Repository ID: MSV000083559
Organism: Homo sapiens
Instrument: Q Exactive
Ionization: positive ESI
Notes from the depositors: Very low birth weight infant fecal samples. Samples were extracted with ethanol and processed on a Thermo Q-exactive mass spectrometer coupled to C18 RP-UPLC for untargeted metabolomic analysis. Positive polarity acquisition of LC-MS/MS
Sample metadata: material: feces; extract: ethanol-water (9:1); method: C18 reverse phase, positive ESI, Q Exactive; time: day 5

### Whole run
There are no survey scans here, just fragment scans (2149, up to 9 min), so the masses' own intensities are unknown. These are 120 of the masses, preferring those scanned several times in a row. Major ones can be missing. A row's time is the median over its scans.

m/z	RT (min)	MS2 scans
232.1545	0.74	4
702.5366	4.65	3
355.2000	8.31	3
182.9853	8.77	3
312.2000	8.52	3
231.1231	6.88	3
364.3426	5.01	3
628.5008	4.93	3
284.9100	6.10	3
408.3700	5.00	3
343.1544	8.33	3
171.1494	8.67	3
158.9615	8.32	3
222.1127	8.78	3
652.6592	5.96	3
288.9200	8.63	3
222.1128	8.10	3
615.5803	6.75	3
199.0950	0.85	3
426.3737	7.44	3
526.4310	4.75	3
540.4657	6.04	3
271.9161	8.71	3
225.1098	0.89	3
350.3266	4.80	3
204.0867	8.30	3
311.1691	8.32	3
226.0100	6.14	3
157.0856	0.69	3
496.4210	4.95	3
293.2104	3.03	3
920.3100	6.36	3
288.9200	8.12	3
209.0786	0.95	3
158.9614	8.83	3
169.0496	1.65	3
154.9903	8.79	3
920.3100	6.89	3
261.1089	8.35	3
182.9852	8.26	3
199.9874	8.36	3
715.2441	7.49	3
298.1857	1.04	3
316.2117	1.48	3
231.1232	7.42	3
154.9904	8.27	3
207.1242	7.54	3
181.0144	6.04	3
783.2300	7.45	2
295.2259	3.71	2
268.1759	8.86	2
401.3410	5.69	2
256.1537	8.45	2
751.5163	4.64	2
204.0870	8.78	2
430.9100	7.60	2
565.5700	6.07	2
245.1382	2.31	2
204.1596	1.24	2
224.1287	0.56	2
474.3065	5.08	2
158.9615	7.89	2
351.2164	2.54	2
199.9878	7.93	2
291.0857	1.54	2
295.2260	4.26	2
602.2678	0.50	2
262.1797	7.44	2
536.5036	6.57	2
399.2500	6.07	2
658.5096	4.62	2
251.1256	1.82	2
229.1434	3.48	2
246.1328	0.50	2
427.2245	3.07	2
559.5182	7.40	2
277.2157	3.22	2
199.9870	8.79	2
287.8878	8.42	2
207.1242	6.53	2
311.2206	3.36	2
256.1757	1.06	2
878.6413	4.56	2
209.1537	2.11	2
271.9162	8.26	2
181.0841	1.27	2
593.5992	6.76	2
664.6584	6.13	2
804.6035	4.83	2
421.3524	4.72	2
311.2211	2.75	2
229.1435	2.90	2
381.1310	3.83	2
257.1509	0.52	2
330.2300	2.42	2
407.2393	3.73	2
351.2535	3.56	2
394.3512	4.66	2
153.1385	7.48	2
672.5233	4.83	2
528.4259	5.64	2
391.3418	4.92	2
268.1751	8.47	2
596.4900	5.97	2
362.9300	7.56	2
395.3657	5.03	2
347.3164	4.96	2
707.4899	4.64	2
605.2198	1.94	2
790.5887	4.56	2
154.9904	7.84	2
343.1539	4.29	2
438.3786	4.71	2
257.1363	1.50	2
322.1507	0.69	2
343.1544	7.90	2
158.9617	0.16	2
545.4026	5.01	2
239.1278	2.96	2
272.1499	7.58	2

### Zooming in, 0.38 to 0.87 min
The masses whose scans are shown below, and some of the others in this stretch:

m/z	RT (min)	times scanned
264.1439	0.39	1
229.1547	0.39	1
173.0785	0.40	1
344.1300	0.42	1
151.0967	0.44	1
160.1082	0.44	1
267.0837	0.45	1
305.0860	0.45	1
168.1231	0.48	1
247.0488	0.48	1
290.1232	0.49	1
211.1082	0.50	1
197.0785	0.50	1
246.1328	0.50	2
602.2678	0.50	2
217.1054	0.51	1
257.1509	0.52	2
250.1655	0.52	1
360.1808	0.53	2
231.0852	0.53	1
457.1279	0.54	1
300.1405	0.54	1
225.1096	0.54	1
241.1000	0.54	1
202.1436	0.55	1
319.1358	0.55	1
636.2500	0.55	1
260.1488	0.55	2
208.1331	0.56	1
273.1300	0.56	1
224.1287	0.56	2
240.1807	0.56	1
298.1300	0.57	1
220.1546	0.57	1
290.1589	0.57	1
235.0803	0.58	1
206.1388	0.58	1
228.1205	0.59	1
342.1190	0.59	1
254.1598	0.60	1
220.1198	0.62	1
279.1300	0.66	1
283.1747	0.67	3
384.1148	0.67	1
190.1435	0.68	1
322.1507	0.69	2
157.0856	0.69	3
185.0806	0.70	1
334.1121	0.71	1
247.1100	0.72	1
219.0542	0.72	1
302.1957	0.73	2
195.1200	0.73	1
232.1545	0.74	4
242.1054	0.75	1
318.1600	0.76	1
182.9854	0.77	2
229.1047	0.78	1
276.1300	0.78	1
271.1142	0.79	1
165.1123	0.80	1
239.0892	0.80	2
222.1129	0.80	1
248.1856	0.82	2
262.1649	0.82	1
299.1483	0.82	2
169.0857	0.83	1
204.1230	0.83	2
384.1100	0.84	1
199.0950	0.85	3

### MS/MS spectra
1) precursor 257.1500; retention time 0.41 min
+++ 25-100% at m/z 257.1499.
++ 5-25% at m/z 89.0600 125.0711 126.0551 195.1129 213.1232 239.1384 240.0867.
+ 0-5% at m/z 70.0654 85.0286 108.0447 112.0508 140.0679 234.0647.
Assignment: Ion formula probably C12H21N2O4+. Estimated probability 0.57.
Possible structures for C12H20N2O4 [M+H]+ (probability): Pulcherriminic acid, CC(C)Cc1c(O)[n+]([O-])c(CC(C)C)c(=O)n1O, p=0.09 | CC(C)CC(NC(=O)C1CCNC(=O)C1)C(=O)O, p=0.03 | none of these, p=0.88
Annotated peaks: m/z 70.0654 C4H8N+ | m/z 85.0286 C4H5O2+ | m/z 89.0600 C4H9O2+ | m/z 108.0447 C6H6NO+ | m/z 125.0711 C6H9N2O+ | m/z 126.0551 C6H8NO2+ | m/z 195.1129 C10H15N2O2+ loss of C2H6O2 | m/z 213.1232 C10H17N2O3+ loss of C2H4O | m/z 239.1384 C12H19N2O3+ loss of H2O | m/z 257.1499 C12H21N2O4+ (precursor)

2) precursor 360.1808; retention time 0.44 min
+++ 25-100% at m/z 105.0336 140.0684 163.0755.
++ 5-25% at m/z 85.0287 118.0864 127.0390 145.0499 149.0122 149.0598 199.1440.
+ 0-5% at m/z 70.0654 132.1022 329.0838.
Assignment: Ion formula probably C20H26NO5+. Estimated probability 0.76. Likely class: Benzene and substituted derivatives.
Annotated peaks: m/z 70.0654 C4H8N+ | m/z 85.0287 C4H5O2+ | m/z 105.0336 C7H5O+ | m/z 118.0864 C5H12NO2+ | m/z 127.0390 C6H7O3+ | m/z 132.1022 C6H14NO2+ | m/z 145.0499 C6H9O4+ | m/z 149.0598 C9H9O2+ | m/z 163.0755 C10H11O2+

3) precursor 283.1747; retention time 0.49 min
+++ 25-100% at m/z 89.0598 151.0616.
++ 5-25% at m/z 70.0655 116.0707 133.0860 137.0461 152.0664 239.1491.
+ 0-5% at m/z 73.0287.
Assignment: Composition C12H27O7+; not identified further. A better scan would help confirm this.

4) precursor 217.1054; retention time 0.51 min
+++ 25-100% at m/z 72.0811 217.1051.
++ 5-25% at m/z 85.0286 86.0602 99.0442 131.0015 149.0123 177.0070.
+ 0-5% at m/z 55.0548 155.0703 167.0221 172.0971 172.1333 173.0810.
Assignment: Fragments with one fitting formula: 86.0602 C4H8NO+, 85.0286 C4H5O2+, 72.0811 C4H10N+, 55.0548 C4H7+. Formula: undetermined. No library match.

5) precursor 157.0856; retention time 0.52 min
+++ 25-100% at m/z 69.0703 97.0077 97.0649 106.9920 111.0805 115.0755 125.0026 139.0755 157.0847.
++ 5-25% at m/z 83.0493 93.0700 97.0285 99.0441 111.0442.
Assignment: Losses from the precursor: H2O to 139.0755, C2H2O to 115.0755, CH2O2 to 111.0805, C2H4O2 to 97.0649. Fragments with one fitting formula: 93.0700 C7H9+, 69.0703 C5H9+. Formula: undetermined. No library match.

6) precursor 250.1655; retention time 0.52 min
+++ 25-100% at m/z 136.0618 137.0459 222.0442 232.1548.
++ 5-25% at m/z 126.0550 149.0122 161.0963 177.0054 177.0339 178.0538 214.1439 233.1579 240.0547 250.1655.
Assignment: Ion formula probably C11H24NO5+. This ion alone may not settle the call.

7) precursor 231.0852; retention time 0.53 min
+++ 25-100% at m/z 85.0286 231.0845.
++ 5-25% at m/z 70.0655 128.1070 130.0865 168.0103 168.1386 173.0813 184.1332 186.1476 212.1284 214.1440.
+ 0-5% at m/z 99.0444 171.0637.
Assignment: Losses from the precursor: C2H4O2 to 171.0637, C5H8O4 to 99.0444, C6H10O4 to 85.0286. Fragments with one fitting formula: 85.0286 C4H5O2+, 70.0655 C4H8N+. Often a marker: 70.0655 (proline immonium); isomers are possible. Formula: undetermined. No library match.

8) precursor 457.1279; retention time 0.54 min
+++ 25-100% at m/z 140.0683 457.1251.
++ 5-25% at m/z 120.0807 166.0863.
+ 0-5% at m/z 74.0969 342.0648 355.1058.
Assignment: Fragments with one fitting formula: 120.0807 C8H10N+, 74.0969 C4H12N+. Often a marker: 120.0807 (phenylalanine immonium); isomers are possible. Formula: undetermined. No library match.

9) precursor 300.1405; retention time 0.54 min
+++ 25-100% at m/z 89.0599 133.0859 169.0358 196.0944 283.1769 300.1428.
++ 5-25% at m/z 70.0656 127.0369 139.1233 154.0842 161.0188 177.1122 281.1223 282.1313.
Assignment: Losses from the precursor: H2O to 282.1313, C6H10O4 to 154.0842. Fragments with one fitting formula: 89.0599 C4H9O2+, 70.0656 C4H8N+. Often a marker: 89.0599 (polyethylene glycol unit); isomers are possible. Formula: undetermined. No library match.

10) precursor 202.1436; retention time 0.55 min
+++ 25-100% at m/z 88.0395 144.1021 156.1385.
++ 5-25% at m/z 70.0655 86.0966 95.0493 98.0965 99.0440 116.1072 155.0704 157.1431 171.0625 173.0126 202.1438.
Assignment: C10H20NO3+; most likely C10H19NO3 as [M+H]+. No structure assigned. Estimated probability 0.98. Likely class: Carboxylic acids and derivatives.
Possible structures for C10H19NO3 [M+H]+ (probability): CC(=O)CCNC(CC(C)C)C(=O)O (in silico), p=0.19 | N-(5-Methyl-3-oxohexyl)alanine, CC(C)CC(=O)CCNC(C)C(=O)O, p=0.04 | none of these, p=0.77
Annotated peaks: m/z 70.0655 C4H8N+ | m/z 86.0966 C5H12N+ | m/z 88.0395 C3H6NO2+ | m/z 95.0493 C6H7O+ | m/z 98.0965 C6H12N+ | m/z 99.0440 C5H7O2+ | m/z 116.1072 C6H14NO+ loss of C4H6O2 | m/z 144.1021 C7H14NO2+ loss of C3H6O | m/z 156.1385 C9H18NO+ loss of CH2O2 | m/z 202.1438 C10H20NO3+ (precursor)

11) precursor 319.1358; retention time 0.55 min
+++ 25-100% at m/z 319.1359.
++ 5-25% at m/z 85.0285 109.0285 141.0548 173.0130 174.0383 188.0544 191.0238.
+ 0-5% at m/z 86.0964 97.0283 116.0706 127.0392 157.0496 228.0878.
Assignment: Fragments with one fitting formula: 116.0706 C5H10NO2+, 86.0964 C5H12N+, 85.0285 C4H5O2+. Often a marker: 86.0964 (leucine or isoleucine immonium); isomers are possible. Formula: undetermined. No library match.

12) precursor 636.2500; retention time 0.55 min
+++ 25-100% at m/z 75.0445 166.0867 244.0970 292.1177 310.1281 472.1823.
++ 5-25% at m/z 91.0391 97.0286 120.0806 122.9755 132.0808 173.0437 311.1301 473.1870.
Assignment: C27H42NO16+; most likely C27H41NO16 as [M+H]+. No structure assigned. Estimated probability 0.96. Likely class: Organooxygen compounds.
Annotated peaks: m/z 75.0445 C3H7O2+ | m/z 91.0391 C3H7O3+ | m/z 97.0286 C5H5O2+ | m/z 120.0806 C8H10N+ | m/z 132.0808 C9H10N+ | m/z 166.0867 C9H12NO2+ | m/z 173.0437 C7H9O5+ | m/z 244.0970 C14H14NO3+ | m/z 292.1177 C15H18NO5+ | m/z 310.1281 C15H20NO6+ | m/z 472.1823 C21H30NO11+

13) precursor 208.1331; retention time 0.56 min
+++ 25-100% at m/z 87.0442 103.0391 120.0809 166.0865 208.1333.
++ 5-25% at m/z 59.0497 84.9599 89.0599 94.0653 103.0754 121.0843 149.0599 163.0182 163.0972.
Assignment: Composition C12H18NO2+; not identified further. Estimated probability 0.98.
Annotated peaks: m/z 59.0497 C3H7O+ | m/z 87.0442 C4H7O2+ | m/z 94.0653 C6H8N+ | m/z 103.0754 C5H11O2+ | m/z 120.0809 C8H10N+ loss of C4H8O2 | m/z 149.0599 C9H9O2+ loss of C3H9N | m/z 166.0865 C9H12NO2+ loss of C3H6 | m/z 208.1333 C12H18NO2+ (precursor)

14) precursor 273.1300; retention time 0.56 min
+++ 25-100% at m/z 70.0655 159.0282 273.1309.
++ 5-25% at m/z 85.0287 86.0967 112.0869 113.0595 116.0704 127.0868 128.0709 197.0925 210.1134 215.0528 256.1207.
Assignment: Fragments with one fitting formula: 116.0704 C5H10NO2+, 70.0655 C4H8N+. Often a marker: 70.0655 (proline immonium); isomers are possible. Formula: undetermined. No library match.

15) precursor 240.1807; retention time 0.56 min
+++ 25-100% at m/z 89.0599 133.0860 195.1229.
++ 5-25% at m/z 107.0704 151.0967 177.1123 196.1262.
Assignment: Likely 3,6,9,12-Tetraoxatetradecan-1-ol, CCOCCOCCOCCOCCO (C10H22O5, [M+NH4]+). Estimated probability 0.73. Likely class: Organooxygen compounds.
Possible structures for C10H22O5 [M+NH4]+ (probability): 3,6,9,12-Tetraoxatetradecan-1-ol, CCOCCOCCOCCOCCO, p=0.73 | none of these, p=0.27
Annotated peaks: m/z 89.0599 C4H9O2+ | m/z 107.0704 C4H11O3+ (piece *OCCOCCO) | m/z 151.0967 C6H15O4+ (piece *OCCOCCOCCO) | m/z 177.1123 C8H17O4+ | m/z 195.1229 C8H19O5+ loss of C2H7N

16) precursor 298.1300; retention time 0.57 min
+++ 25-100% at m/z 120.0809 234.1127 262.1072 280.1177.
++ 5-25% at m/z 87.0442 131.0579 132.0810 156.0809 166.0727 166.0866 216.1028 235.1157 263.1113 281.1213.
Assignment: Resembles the [M+H]+ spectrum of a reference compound (O=CC(NC(Cc1ccccc1)C(=O)O)C(O)C(O)C(O)CO, m/z 328.1391); the precursor differs by -CH2O. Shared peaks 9, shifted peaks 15. Likely C14H19NO6, observed as [M+H]+. The formula is firmer than the structure.
Annotated peaks: m/z 87.0442 C4H7O2+ | m/z 120.0809 C8H10N+ | m/z 132.0810 C9H10N+ | m/z 156.0809 C11H10N+ | m/z 166.0866 C9H12NO2+ | m/z 216.1028 C13H14NO2+ | m/z 234.1127 C13H16NO3+ loss of CH2O2 + H2O | m/z 262.1072 C14H16NO4+ loss of 2 H2O | m/z 280.1177 C14H18NO5+ loss of H2O

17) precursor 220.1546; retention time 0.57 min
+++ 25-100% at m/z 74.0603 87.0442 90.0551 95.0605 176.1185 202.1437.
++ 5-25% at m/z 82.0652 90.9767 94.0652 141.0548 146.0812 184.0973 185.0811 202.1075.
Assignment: Ion formula probably C10H22NO4+. Estimated probability 0.66.
Annotated peaks: m/z 74.0603 C3H8NO+ | m/z 82.0652 C5H8N+ | m/z 87.0442 C4H7O2+ | m/z 90.0551 C3H8NO2+ | m/z 94.0652 C6H8N+ | m/z 146.0812 C6H12NO3+ loss of C4H10O | m/z 202.1437 C10H20NO3+ loss of H2O

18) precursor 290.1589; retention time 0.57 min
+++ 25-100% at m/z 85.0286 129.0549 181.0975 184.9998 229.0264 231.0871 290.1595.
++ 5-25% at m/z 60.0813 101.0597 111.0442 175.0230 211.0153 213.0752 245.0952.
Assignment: Level 3: CAR 6:1;O2 | C13H23NO6 | [M+H]+. Only the carbons, unsaturation and extra oxygens of the chain are known.
Annotated peaks: m/z 60.0813 C3H10N+ | m/z 85.0286 C4H5O2+ | m/z 101.0597 C5H9O2+ | m/z 111.0442 C6H7O2+ | m/z 129.0549 C6H9O3+ | m/z 175.0230 C6H7O6+ | m/z 213.0752 C10H13O5+ | m/z 231.0871 C10H15O6+ loss of C3H9N | m/z 290.1595 C13H24NO6+ (precursor)

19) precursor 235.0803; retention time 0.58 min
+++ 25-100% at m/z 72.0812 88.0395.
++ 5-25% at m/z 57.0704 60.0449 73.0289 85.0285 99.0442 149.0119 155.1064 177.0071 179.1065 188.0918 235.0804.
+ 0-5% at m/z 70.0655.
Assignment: Ion formula probably C9H15O7+. A better scan would help confirm this. Much of the strong signal is not assigned to this ion.

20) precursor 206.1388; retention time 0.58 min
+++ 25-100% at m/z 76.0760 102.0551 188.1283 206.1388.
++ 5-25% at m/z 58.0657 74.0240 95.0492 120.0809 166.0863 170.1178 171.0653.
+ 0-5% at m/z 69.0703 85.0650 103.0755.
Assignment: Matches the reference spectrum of Dexpanthenol. Formula C9H19NO4, ion [M+H]+, structure CC(C)(CO)C(O)C(=O)NCCCO. (Fatty Acyls).
Annotated peaks: m/z 58.0657 C3H8N+ | m/z 69.0703 C5H9+ | m/z 74.0240 C2H4NO2+ | m/z 76.0760 C3H10NO+ | m/z 85.0650 C5H9O+ | m/z 95.0492 C6H7O+ | m/z 102.0551 C4H8NO2+ (piece *C(=O)NCCCO) | m/z 103.0755 C5H11O2+ (piece *C(O)C(C)(C)CO) | m/z 170.1178 C9H16NO2+ loss of 2 H2O | m/z 188.1283 C9H18NO3+ loss of H2O | m/z 206.1388 C9H20NO4+ (precursor)

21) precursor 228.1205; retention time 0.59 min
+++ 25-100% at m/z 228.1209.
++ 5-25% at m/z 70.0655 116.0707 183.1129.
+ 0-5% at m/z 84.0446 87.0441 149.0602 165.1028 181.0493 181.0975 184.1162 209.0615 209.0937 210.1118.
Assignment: Comes out with scan 20, and the two masses fit one molecule, C9H19NO4, as [M+H]+ there and [M+Na]+ here. The ion is then C9H19NNaO4+.
Annotated peaks: m/z 70.0655 C4H8N+ | m/z 84.0446 C4H6NO+ | m/z 87.0441 C4H7O2+ | m/z 116.0707 C5H10NO2+ | m/z 210.1118 C9H17NNaO3+ loss of H2O | m/z 228.1209 C9H19NNaO4+ (precursor)

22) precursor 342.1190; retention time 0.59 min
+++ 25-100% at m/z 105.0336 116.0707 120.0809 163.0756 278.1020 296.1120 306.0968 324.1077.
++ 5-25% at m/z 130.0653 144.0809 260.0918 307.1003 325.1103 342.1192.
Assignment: C15H20NO8+; most likely C15H19NO8 as [M+H]+. No structure assigned. Estimated probability 0.98. Likely class: Carboxylic acids and derivatives.
Possible structures for C15H19NO8 [M+H]+ (probability): O=C(O)C(Cc1ccccc1)NC(=O)C1OC(O)C(O)C(O)C1O (in silico), p=0.15 | O=C(O)C(Cc1ccccc1)NCC(=O)C(O)C(O)C(O)C(=O)O, p=0.05 | none of these, p=0.80
Annotated peaks: m/z 105.0336 C7H5O+ | m/z 116.0707 C5H10NO2+ | m/z 120.0809 C8H10N+ | m/z 130.0653 C9H8N+ | m/z 144.0809 C10H10N+ | m/z 163.0756 C10H11O2+ | m/z 260.0918 C14H14NO4+ | m/z 278.1020 C14H16NO5+ loss of CH2O2 + H2O | m/z 296.1120 C14H18NO6+ loss of CH2O2 | m/z 306.0968 C15H16NO6+ loss of 2 H2O | m/z 324.1077 C15H18NO7+ loss of H2O | m/z 342.1192 C15H20NO8+ (precursor)

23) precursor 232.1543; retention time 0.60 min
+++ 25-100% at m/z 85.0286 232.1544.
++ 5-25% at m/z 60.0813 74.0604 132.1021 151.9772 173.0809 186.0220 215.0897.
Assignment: acylcarnitine; CAR 4:0; C11H21NO4; [M+H]+. Branching and the place of the chain on the backbone are not determined.
Annotated peaks: m/z 60.0813 C3H10N+ | m/z 74.0604 C3H8NO+ | m/z 85.0286 C4H5O2+ | m/z 132.1021 C6H14NO2+ | m/z 173.0809 C8H13O4+ loss of C3H9N | m/z 232.1544 C11H22NO4+ (precursor)

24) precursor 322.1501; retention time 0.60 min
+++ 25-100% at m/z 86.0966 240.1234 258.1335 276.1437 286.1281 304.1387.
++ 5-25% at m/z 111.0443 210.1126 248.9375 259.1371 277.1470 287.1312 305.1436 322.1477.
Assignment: C13H24NO8+; most likely C13H23NO8 as [M+H]+. No structure assigned. Estimated probability 0.97. Likely class: Carboxylic acids and derivatives.
Annotated peaks: m/z 86.0966 C5H12N+ | m/z 111.0443 C6H7O2+ | m/z 210.1126 C11H16NO3+ | m/z 240.1234 C12H18NO4+ | m/z 258.1335 C12H20NO5+ loss of CH2O2 + H2O | m/z 276.1437 C12H22NO6+ loss of CH2O2 | m/z 286.1281 C13H20NO6+ loss of 2 H2O | m/z 304.1387 C13H22NO7+ loss of H2O | m/z 322.1477 C13H24NO8+ (precursor)

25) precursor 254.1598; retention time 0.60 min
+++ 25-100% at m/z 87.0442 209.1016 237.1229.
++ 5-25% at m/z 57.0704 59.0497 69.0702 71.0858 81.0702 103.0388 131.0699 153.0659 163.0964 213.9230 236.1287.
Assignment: C10H24NO6+; most likely C10H20O6 as [M+NH4]+. No structure assigned. Estimated probability 0.92.
Annotated peaks: m/z 57.0704 C4H9+ | m/z 59.0497 C3H7O+ | m/z 69.0702 C5H9+ | m/z 71.0858 C5H11+ | m/z 81.0702 C6H9+ | m/z 87.0442 C4H7O2+ | m/z 103.0388 C4H7O3+ | m/z 131.0699 C6H11O3+ | m/z 163.0964 C7H15O4+ loss of C3H9NO2 | m/z 209.1016 C8H17O6+ loss of C2H7N

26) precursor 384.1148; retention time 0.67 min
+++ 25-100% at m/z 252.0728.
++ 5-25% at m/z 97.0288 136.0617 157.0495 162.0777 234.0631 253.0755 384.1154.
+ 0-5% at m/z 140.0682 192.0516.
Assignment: Neutral formula C14H17N5O8 ([M+H]+); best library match S-N6-succinyladenosine, SMILES OCC1OC(n2cnc3c(NC(CC(=O)O)C(=O)O)ncnc32)C(O)C1O. Compound class: Nucleosides, nucleotides, and analogues / Purine nucleosides.
Annotated peaks: m/z 162.0777 C7H8N5+ | m/z 234.0631 C9H8N5O3+ | m/z 252.0728 C9H10N5O4+ (piece *n1cnc2c(NC(CC(=O)O)C(=O)O)ncnc21) | m/z 384.1154 C14H18N5O8+ (precursor)

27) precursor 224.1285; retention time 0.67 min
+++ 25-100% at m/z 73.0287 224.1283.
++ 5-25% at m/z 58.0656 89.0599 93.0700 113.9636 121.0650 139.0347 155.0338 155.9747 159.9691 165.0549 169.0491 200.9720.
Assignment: Composition C12H18NO3+; not identified further. Estimated probability 0.99.
Annotated peaks: m/z 58.0656 C3H8N+ | m/z 73.0287 C3H5O2+ | m/z 93.0700 C7H9+ | m/z 121.0650 C8H9O+ | m/z 165.0549 C9H9O3+ loss of C3H9N | m/z 224.1283 C12H18NO3+ (precursor)

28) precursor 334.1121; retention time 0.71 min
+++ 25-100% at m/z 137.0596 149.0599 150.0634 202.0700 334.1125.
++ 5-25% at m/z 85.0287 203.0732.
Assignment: C12H17N5NaO5+; most likely C12H17N5O5 as [M+Na]+. No structure assigned. Estimated probability 0.92. Likely class: Purine nucleosides.
Annotated peaks: m/z 85.0287 C4H5O2+ | m/z 137.0596 C8H9O2+ | m/z 149.0599 C9H9O2+ | m/z 202.0700 C7H9N5NaO+ | m/z 334.1125 C12H17N5NaO5+ (precursor)

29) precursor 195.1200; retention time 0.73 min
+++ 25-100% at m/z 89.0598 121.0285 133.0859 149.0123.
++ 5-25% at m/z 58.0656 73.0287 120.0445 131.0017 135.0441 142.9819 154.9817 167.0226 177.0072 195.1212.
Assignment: Formula: undetermined. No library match.

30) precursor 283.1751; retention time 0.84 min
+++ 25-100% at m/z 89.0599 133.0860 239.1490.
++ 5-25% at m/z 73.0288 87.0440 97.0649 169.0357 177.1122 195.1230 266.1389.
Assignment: C12H26O7, [M+H]+: Hexaethylene glycol or an isomer (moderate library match). OCCOCCOCCOCCOCCOCCO. (Organic oxygen compounds > Organooxygen compounds).
Annotated peaks: m/z 87.0440 C4H7O2+ | m/z 89.0599 C4H9O2+ | m/z 133.0860 C6H13O3+ | m/z 177.1122 C8H17O4+ | m/z 195.1230 C8H19O5+ loss of C4H8O2 | m/z 239.1490 C10H23O6+ loss of C2H4O

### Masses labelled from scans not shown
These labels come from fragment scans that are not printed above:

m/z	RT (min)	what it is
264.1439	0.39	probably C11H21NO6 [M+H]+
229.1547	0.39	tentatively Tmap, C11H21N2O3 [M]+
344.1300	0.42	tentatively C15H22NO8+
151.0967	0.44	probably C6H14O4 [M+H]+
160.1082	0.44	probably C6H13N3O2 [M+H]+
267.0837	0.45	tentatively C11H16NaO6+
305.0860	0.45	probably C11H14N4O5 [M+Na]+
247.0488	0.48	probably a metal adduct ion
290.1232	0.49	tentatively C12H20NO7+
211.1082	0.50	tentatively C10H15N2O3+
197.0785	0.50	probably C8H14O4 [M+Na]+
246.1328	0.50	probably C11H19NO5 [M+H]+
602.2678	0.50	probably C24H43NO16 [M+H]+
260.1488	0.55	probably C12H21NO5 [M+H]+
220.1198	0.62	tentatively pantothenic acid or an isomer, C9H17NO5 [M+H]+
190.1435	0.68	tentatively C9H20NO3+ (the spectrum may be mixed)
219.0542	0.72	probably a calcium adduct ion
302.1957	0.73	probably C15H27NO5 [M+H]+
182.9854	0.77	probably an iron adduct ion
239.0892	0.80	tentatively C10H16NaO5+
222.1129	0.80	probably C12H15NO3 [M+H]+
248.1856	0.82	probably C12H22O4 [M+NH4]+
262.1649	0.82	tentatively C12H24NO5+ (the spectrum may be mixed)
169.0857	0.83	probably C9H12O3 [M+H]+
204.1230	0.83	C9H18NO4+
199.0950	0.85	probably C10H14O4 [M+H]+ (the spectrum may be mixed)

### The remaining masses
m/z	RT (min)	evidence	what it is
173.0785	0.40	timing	probably [M+Na]+ of the molecule that gives 151.0967 (C6H14O4)
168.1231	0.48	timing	probably [M+NH4]+ of the molecule that gives 151.0967 (C6H14O4)
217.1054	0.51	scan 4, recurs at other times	unknown (perhaps background, or a peak's tail)
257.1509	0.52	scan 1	tentatively C12H21N2O4+
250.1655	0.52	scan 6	tentatively C11H24NO5+
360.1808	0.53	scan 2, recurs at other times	tentatively C20H26NO5+ (perhaps background, or a peak's tail)
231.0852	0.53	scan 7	unknown
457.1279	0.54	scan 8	unknown
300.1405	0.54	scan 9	unknown
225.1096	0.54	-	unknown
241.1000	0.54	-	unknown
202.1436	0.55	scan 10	probably C10H19NO3 [M+H]+
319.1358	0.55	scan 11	unknown
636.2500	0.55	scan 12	probably C27H41NO16 [M+H]+
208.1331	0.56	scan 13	C12H18NO2+
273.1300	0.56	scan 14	unknown
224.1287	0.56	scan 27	C12H18NO3+
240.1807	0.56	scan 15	likely 3,6,9,12-Tetraoxatetradecan-1-ol, C10H22O5 [M+NH4]+, usually a lab contaminant
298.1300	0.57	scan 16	probably C14H19NO6 [M+H]+
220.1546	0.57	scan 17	tentatively C10H22NO4+
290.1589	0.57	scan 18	CAR 6:1;O2, C13H23NO6 [M+H]+
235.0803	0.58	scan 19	tentatively C9H15O7+ (the spectrum may be mixed)
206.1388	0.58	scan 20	putatively Dexpanthenol, C9H19NO4 [M+H]+
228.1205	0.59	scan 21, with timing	probably [M+Na]+ of the molecule that gives 206.1388 (putatively Dexpanthenol)
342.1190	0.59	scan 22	probably C15H19NO8 [M+H]+
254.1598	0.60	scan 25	probably C10H20O6 [M+NH4]+
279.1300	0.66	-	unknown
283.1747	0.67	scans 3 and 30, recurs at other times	tentatively Hexaethylene glycol or an isomer, C12H26O7 [M+H]+, usually a lab contaminant (perhaps background, or a peak's tail)
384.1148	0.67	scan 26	putatively S-N6-succinyladenosine, C14H17N5O8 [M+H]+
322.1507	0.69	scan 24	probably C13H23NO8 [M+H]+
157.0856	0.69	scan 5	unknown
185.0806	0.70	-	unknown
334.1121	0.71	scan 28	probably C12H17N5O5 [M+Na]+
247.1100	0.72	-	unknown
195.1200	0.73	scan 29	unknown
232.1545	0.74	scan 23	CAR 4:0, C11H21NO4 [M+H]+
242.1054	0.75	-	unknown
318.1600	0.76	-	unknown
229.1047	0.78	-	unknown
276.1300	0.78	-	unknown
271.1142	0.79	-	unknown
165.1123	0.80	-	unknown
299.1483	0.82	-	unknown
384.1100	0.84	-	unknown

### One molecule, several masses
- At 0.44 min, 3 masses probably come from one molecule, C6H14O4: 151.0967 [M+H]+, 173.0785 [M+Na]+ and 168.1231 [M+NH4]+.
- At 0.58 min, 2 masses probably come from one molecule, putatively Dexpanthenol (C9H19NO4): 206.1388 [M+H]+ and 228.1205 [M+Na]+.